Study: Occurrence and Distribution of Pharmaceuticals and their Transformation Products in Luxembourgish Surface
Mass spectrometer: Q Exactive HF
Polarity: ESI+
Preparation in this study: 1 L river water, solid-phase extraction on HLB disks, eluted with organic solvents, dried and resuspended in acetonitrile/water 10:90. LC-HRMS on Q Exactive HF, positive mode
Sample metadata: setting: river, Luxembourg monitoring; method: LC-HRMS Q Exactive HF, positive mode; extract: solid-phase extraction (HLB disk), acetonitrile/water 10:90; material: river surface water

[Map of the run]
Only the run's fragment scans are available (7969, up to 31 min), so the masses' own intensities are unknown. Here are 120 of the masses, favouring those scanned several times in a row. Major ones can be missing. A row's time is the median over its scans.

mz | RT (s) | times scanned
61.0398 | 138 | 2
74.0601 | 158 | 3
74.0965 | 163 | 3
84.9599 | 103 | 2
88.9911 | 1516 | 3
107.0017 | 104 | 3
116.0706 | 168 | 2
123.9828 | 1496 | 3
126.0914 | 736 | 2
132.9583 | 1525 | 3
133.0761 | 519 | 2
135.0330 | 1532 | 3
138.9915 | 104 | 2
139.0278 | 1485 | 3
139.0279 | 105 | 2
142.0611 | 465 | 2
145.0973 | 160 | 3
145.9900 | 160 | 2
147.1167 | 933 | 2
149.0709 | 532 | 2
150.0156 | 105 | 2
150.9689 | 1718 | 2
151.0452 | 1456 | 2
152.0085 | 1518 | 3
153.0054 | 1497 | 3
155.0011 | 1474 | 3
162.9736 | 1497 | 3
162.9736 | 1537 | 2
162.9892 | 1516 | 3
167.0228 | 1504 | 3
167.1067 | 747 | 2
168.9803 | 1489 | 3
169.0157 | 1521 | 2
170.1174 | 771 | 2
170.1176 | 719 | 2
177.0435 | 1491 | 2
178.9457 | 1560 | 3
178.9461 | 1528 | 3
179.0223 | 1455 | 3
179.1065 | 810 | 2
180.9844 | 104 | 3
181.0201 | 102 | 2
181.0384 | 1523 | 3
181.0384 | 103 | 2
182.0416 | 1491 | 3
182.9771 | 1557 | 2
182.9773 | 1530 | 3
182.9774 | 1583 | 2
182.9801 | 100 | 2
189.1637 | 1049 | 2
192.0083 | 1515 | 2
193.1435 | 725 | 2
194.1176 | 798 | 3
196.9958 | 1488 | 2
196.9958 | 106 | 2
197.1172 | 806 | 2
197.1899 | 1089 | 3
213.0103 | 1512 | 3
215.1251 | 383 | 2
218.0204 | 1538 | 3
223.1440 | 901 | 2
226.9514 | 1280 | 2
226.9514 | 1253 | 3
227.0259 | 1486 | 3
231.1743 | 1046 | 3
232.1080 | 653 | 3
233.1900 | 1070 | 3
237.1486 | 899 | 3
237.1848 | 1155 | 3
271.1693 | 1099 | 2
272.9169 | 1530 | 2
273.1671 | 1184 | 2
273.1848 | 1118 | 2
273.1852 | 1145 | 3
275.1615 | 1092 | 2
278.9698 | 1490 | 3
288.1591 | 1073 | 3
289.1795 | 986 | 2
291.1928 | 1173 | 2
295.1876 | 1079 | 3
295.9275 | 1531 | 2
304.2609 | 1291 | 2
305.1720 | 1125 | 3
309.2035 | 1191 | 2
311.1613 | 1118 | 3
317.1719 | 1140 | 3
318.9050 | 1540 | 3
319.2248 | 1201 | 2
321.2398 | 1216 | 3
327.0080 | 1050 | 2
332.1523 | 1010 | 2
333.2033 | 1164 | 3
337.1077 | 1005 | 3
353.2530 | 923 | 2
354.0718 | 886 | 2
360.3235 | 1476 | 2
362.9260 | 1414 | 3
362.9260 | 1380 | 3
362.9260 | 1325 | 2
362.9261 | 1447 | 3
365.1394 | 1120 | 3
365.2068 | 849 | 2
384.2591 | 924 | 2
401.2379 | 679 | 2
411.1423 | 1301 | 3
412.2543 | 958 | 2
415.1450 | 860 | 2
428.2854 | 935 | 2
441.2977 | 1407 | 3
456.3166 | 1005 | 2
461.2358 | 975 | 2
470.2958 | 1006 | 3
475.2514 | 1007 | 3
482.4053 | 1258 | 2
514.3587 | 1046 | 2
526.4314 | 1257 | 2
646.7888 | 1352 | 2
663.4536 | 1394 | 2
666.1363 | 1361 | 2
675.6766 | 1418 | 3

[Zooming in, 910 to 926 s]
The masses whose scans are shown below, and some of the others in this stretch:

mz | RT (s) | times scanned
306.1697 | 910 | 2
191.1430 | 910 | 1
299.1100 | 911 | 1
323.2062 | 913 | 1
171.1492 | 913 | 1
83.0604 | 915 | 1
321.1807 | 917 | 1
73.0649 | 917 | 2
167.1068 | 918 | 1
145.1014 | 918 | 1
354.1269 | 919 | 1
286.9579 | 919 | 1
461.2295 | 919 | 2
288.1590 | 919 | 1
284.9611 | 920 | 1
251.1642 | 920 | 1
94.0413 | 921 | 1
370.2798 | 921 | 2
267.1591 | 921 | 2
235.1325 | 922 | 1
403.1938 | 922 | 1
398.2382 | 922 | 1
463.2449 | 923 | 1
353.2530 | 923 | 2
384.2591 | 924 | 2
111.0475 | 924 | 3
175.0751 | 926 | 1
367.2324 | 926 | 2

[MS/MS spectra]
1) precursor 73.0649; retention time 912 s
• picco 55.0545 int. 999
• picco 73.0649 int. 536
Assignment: Likely formula C4H8O ([M+H]+, ion C4H9O+). Likely class: Organooxygen compounds.
Chance of each structure for C4H8O [M+H]+: Butanone, CCC(C)=O, p=0.47; 2-methylpropanal, CC(C)C=O, p=0.11; none of these, p=0.42
Assigned peaks: 73.0649 C4H9O+ (precursor); 55.0545 C4H7+ loss of H2O

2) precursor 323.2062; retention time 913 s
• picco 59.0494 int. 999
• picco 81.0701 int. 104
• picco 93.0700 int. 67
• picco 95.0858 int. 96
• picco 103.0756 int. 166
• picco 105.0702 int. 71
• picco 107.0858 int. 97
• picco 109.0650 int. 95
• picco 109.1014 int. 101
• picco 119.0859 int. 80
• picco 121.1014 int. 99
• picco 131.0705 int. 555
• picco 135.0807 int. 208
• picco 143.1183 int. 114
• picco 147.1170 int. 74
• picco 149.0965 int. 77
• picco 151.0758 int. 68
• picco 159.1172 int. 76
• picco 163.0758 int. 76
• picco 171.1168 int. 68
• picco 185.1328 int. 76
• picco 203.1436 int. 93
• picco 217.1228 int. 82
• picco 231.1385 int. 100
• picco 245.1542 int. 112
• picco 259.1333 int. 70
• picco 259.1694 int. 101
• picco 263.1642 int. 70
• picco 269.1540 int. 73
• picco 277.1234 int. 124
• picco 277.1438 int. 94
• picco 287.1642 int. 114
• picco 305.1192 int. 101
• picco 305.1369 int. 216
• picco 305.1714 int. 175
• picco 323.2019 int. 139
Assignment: Likely formula C15H30O7 ([M+H]+, ion C15H31O7+). Likely class: Organooxygen compounds. This scan alone may not settle the call.
Chance of each structure for C15H30O7 [M+H]+: CC(O)COC(C)COC(C)COC(C)COC(C)C(=O)O (in silico), p=0.15; CC(O)COC(C)COC(C)COC(C)COCCC(=O)O, p=0.03; none of these, p=0.82
Assigned peaks: 203.1436 C14H19O+; 171.1168 C13H15+; 163.0758 C10H11O2+; 159.1172 C12H15+; 151.0758 C9H11O2+; 149.0965 C10H13O+; 147.1170 C11H15+; 135.0807 C9H11O+; 131.0705 C6H11O3+; 121.1014 C9H13+; 119.0859 C9H11+; 109.1014 C8H13+; 109.0650 C7H9O+; 107.0858 C8H11+; 105.0702 C8H9+; 103.0756 C5H11O2+; 95.0858 C7H11+; 93.0700 C7H9+; 81.0701 C6H9+; 59.0494 C3H7O+

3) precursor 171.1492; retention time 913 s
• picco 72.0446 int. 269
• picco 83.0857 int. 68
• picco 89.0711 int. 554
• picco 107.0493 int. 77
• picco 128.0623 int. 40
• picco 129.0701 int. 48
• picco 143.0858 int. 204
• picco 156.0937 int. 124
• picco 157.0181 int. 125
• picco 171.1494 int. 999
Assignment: Tentatively 3-Cyclohexyl-1,1-dimethylurea, CN(C)C(=O)NC1CCCCC1 or a related isomer (C9H18N2O, [M+H]+).
Chance of each structure for C9H18N2O [M+H]+: 3-Cyclohexyl-1,1-dimethylurea, CN(C)C(=O)NC1CCCCC1, p=0.31; none of these, p=0.69
Assigned peaks: 171.1494 C9H19N2O+ (precursor); 89.0711 C3H9N2O+ loss of C6H10; 83.0857 C6H11+ loss of C3H8N2O; 72.0446 C3H6NO+ loss of C6H13N

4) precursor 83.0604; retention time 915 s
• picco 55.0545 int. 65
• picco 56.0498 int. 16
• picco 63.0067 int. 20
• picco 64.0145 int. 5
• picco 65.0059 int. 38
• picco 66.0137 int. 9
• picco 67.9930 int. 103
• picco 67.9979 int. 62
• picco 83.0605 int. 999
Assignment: Likely formula C4H6N2 ([M+H]+, ion C4H7N2+).

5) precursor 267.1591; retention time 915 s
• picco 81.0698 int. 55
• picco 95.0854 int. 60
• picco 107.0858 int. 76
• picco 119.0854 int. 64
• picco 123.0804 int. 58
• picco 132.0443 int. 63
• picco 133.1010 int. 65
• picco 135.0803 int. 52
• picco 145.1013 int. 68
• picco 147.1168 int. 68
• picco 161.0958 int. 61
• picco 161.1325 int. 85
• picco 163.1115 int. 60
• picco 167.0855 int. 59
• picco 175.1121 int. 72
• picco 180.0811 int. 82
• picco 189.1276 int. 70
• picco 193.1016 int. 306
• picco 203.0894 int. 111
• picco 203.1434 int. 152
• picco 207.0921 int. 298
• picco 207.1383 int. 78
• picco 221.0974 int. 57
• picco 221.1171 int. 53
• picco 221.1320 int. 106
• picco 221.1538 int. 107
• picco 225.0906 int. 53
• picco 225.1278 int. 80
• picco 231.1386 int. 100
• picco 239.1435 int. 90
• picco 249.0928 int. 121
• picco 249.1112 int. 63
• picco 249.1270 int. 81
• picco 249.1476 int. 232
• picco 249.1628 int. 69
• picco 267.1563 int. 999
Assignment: Losses from the precursor: 2 H2O to 231.1386, CH2O2 to 221.1538, C2H4O2 to 207.1383, CH2O2 + H2O to 203.1434. Small ions: 161.1325 C12H17+, 147.1168 C11H15+, 145.1013 C11H13+, 135.0803 C9H11O+, 133.1010 C10H13+, 123.0804 C8H11O+, 119.0854 C9H11+, 107.0858 C8H11+, 95.0854 C7H11+, 81.0698 C6H9+.

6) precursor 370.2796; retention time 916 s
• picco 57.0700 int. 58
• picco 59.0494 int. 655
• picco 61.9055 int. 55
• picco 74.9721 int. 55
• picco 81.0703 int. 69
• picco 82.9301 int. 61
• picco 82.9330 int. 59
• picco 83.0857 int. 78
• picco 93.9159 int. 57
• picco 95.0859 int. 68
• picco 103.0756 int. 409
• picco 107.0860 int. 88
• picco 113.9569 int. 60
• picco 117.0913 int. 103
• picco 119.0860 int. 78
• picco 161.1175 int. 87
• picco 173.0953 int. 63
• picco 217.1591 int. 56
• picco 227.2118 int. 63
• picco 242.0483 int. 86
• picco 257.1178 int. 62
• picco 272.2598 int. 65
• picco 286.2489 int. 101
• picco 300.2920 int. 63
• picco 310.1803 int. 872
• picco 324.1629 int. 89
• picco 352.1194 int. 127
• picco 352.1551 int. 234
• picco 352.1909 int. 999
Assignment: Ion formula probably C17H40NO7+.

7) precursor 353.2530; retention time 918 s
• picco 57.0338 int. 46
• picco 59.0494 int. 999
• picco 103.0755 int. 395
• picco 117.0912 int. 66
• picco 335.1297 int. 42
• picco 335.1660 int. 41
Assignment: Tentatively CC(O)COC(C)COC(C)COC(C)COC(C)COC(C)O or a related isomer (C17H36O7, [M+H]+). Likely class: Organooxygen compounds.
Chance of each structure for C17H36O7 [M+H]+: CC(O)COC(C)COC(C)COC(C)COC(C)COC(C)O, p=0.08; CC(O)COC(C)COC(C)COC(C)COC(C)COCCO (in silico), p=0.08; CC(CO)OCC(C)OCC(C)OCC(C)OCC(C)OCCO (in silico), p=0.05; none of these, p=0.79
Assigned peaks: 117.0912 C6H13O2+; 103.0755 C5H11O2+; 59.0494 C3H7O+; 57.0338 C3H5O+

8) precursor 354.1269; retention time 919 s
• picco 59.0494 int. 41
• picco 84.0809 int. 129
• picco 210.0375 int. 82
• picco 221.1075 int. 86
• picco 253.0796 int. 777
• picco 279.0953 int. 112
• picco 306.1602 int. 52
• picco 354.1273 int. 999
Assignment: Likely formula C19H19N3O2S ([M+H]+, ion C19H20N3O2S+). Likely class: Benzothiazepines.
Chance of each structure for C19H19N3O2S [M+H]+: O=C(O)CN1CCN(C2=Nc3ccccc3Sc3ccccc32)CC1 (in silico), p=0.22; none of these, p=0.78
Assigned peaks: 354.1273 C19H20N3O2S+ (precursor); 306.1602 C19H20N3O+ loss of OS; 279.0953 C17H15N2S+ loss of C2H5NO2; 253.0796 C15H13N2S+; 221.1075 C15H13N2+; 210.0375 C13H8NS+; 84.0809 C5H10N+; 59.0494 C3H7O+

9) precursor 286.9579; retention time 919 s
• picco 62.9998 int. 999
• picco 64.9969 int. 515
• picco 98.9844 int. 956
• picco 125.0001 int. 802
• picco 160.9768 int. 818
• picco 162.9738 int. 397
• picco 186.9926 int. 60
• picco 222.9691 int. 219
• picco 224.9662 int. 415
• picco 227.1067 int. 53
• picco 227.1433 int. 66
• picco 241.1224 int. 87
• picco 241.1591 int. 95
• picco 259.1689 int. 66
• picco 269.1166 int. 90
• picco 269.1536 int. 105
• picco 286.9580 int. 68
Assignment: [M+H]+ of C6H12Cl3O4P; best candidate, uncertain: Tris(2-chloroethyl) phosphate, O=P(OCCCl)(OCCCl)OCCCl. The selected precursor is its M+2 isotope peak.

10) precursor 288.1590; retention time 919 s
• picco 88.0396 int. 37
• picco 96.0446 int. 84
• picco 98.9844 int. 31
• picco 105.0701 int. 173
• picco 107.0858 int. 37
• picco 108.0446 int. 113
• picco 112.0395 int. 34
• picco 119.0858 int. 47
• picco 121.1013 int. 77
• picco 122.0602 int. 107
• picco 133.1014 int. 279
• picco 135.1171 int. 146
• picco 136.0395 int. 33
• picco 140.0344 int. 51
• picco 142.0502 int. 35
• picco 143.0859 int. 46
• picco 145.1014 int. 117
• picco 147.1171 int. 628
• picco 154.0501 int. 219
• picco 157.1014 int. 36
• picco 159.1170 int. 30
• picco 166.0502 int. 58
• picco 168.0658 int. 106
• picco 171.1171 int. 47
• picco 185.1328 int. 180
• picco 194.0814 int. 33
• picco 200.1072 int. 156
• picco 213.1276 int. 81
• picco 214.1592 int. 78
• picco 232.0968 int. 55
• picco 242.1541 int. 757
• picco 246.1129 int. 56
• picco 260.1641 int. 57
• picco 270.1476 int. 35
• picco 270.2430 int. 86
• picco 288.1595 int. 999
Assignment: Ion formula C17H22NO3+; adduct and structure open.
Assigned peaks: 288.1595 C17H22NO3+ (precursor); 260.1641 C16H22NO2+ loss of CO; 246.1129 C14H16NO3+ loss of C3H6; 242.1541 C16H20NO+ loss of CH2O2; 232.0968 C13H14NO3+ loss of C4H8; 214.1592 C15H20N+ loss of C2H2O3; 213.1276 C15H17O+ loss of C2H5NO2; 200.1072 C13H14NO+ loss of C4H8O2; 194.0814 C10H12NO3+ loss of C7H10; 185.1328 C14H17+; 171.1171 C13H15+; 168.0658 C8H10NO3+; 166.0502 C8H8NO3+; 159.1170 C12H15+; 157.1014 C12H13+; 154.0501 C7H8NO3+; 147.1171 C11H15+; 145.1014 C11H13+; 143.0859 C11H11+; 142.0502 C6H8NO3+; 140.0344 C6H6NO3+; 136.0395 C7H6NO2+; 135.1171 C10H15+; 133.1014 C10H13+; 122.0602 C7H8NO+; 121.1013 C9H13+; 119.0858 C9H11+; 112.0395 C5H6NO2+; 108.0446 C6H6NO+; 107.0858 C8H11+; 105.0701 C8H9+; 96.0446 C5H6NO+; 88.0396 C3H6NO2+

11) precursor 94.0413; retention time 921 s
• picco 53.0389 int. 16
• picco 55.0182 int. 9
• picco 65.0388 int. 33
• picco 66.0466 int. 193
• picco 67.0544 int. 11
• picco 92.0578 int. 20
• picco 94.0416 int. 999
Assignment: Losses from the precursor: CO to 66.0466. Small ions: 65.0388 C5H5+, 53.0389 C4H5+.

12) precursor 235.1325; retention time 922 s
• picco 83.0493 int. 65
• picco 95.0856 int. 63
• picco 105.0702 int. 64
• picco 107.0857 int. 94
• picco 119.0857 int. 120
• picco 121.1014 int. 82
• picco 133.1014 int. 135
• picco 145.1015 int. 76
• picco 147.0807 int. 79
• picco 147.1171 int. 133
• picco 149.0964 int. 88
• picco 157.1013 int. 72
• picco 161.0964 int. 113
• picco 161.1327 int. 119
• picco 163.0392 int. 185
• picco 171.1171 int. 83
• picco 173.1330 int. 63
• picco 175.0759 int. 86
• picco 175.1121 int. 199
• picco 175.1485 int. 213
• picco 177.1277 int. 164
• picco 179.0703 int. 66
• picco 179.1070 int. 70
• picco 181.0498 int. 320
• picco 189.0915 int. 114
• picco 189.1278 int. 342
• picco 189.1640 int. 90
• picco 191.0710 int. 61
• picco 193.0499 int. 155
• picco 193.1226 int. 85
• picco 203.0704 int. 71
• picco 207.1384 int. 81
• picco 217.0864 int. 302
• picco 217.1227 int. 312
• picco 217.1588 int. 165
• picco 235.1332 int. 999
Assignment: Likely formula C14H18O3 ([M+H]+, ion C14H19O3+).
Assigned peaks: 235.1332 C14H19O3+ (precursor); 217.1227 C14H17O2+ loss of H2O; 207.1384 C13H19O2+ loss of CO; 193.1226 C12H17O2+ loss of C2H2O; 191.0710 C11H11O3+ loss of C3H8; 189.1278 C13H17O+ loss of CH2O2; 189.0915 C12H13O2+ loss of C2H6O; 179.1070 C11H15O2+ loss of C3H4O; 179.0703 C10H11O3+ loss of C4H8; 177.1277 C12H17O+ loss of C2H2O2; 175.1121 C12H15O+ loss of C2H4O2; 175.0759 C11H11O2+ loss of C3H8O; 173.1330 C13H17+ loss of CH2O3; 171.1171 C13H15+ loss of CH2O2 + H2O; 163.0392 C9H7O3+ loss of C5H12; 161.1327 C12H17+ loss of C2H2O3; 161.0964 C11H13O+ loss of C3H6O2; 157.1013 C12H13+ loss of C2H6O3; 149.0964 C10H13O+ loss of C4H6O2; 147.1171 C11H15+ loss of C3H4O3; 147.0807 C10H11O+ loss of C4H8O2; 145.1015 C11H13+ loss of C3H6O3; 133.1014 C10H13+; 121.1014 C9H13+; 119.0857 C9H11+; 107.0857 C8H11+; 105.0702 C8H9+; 95.0856 C7H11+; 83.0493 C5H7O+

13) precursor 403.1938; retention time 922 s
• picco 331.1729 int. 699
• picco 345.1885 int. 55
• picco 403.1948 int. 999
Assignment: Likely formula C17H32O9 ([M+Na]+, ion C17H32NaO9+). Likely class: Carboxylic acids and derivatives.
Chance of each structure for C17H32O9 [M+Na]+: C=CCOCCOCCOCCOCCOCCOCCOCC(=O)O, p=0.21; C=COCCOCCOCCOCCOCCOCCOCCC(=O)O, p=0.13; C=CC(=O)OCCOCCOCCOCCOCCOCCOCCO, p=0.04; none of these, p=0.62
Assigned peaks: 403.1948 C17H32NaO9+ (precursor); 345.1885 C15H30NaO7+ loss of C2H2O2; 331.1729 C14H28NaO7+ loss of C3H4O2

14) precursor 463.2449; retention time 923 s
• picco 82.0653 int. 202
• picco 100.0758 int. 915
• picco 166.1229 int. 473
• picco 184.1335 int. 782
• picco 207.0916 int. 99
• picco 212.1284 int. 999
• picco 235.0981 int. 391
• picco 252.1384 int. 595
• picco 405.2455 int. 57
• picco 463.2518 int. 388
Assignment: Ion formula probably C25H31N6O3+. This scan alone may not settle the call.
Assigned peaks: 252.1384 C17H18NO+; 235.0981 C14H11N4+; 212.1284 C11H18NO3+; 207.0916 C14H11N2+; 184.1335 C10H18NO2+; 166.1229 C10H16NO+; 100.0758 C5H10NO+; 82.0653 C5H8N+

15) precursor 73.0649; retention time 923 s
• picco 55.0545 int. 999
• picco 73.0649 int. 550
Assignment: Likely formula C4H8O ([M+H]+, ion C4H9O+). Likely class: Organooxygen compounds.
Chance of each structure for C4H8O [M+H]+: Butanone, CCC(C)=O, p=0.47; 2-methylpropanal, CC(C)C=O, p=0.11; none of these, p=0.42
Assigned peaks: 73.0649 C4H9O+ (precursor); 55.0545 C4H7+ loss of H2O

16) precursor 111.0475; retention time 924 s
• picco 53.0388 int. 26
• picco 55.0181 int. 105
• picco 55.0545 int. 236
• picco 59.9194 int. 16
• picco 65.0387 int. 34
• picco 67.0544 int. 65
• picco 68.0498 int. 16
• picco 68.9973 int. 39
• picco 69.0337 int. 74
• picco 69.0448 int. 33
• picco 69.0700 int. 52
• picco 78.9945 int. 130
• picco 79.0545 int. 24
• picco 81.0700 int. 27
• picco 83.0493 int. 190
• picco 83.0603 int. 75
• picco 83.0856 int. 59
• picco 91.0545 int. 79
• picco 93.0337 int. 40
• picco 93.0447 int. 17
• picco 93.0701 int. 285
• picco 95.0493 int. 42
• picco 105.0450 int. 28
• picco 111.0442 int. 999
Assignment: Unassigned.

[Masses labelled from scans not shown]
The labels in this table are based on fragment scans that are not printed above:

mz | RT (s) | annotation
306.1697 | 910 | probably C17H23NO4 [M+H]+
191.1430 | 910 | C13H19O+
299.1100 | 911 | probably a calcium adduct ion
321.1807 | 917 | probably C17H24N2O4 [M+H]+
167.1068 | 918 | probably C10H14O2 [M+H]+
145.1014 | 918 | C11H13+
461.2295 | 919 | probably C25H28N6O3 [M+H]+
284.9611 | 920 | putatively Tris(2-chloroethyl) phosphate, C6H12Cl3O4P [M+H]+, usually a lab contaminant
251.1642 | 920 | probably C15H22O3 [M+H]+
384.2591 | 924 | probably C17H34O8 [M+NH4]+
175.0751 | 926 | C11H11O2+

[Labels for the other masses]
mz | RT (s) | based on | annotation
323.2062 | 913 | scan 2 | probably C15H30O7 [M+H]+
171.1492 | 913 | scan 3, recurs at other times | tentatively 3-Cyclohexyl-1,1-dimethylurea or an isomer, C9H18N2O [M+H]+ (perhaps background, or a peak's tail)
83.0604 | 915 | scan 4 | probably C4H6N2 [M+H]+
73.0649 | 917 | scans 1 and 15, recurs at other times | probably C4H8O [M+H]+ (perhaps background, or a peak's tail)
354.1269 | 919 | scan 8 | probably C19H19N3O2S [M+H]+
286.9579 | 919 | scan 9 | perhaps an isotope peak of C6H13Cl3O4P+
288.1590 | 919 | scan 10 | C17H22NO3+
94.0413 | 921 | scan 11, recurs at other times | unknown (perhaps background, or a peak's tail)
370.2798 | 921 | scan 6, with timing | probably [M+NH4]+ of the molecule that gives 353.2530 (tentatively CC(O)COC(C)COC(C)COC(C)COC(C)COC(C)O or an isomer), usually a lab contaminant
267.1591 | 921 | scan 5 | unknown
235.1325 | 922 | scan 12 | probably C14H18O3 [M+H]+
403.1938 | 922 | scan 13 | probably C17H32O9 [M+Na]+
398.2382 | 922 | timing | probably [M+NH4]+ of the molecule that gives 403.1938 (C17H32O9)
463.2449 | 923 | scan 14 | tentatively C25H31N6O3+
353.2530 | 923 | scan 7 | tentatively CC(O)COC(C)COC(C)COC(C)COC(C)COC(C)O or an isomer, C17H36O7 [M+H]+, usually a lab contaminant
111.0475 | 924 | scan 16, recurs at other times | unknown (perhaps background, or a peak's tail)
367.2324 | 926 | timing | probably [M+H]+ of the molecule that gives 384.2591 (C17H34O8)

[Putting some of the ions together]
- At 922 s, 2 masses probably come from one molecule, C17H32O9: 403.1938 [M+Na]+ and 398.2382 [M+NH4]+.
- At 923 s, 2 masses probably come from one molecule, tentatively CC(O)COC(C)COC(C)COC(C)COC(C)COC(C)O or an isomer (C17H36O7), usually a lab contaminant: 353.2530 [M+H]+ and 370.2798 [M+NH4]+.
- At 924 s, 2 masses probably come from one molecule, C17H34O8: 384.2591 [M+NH4]+ and 367.2324 [M+H]+.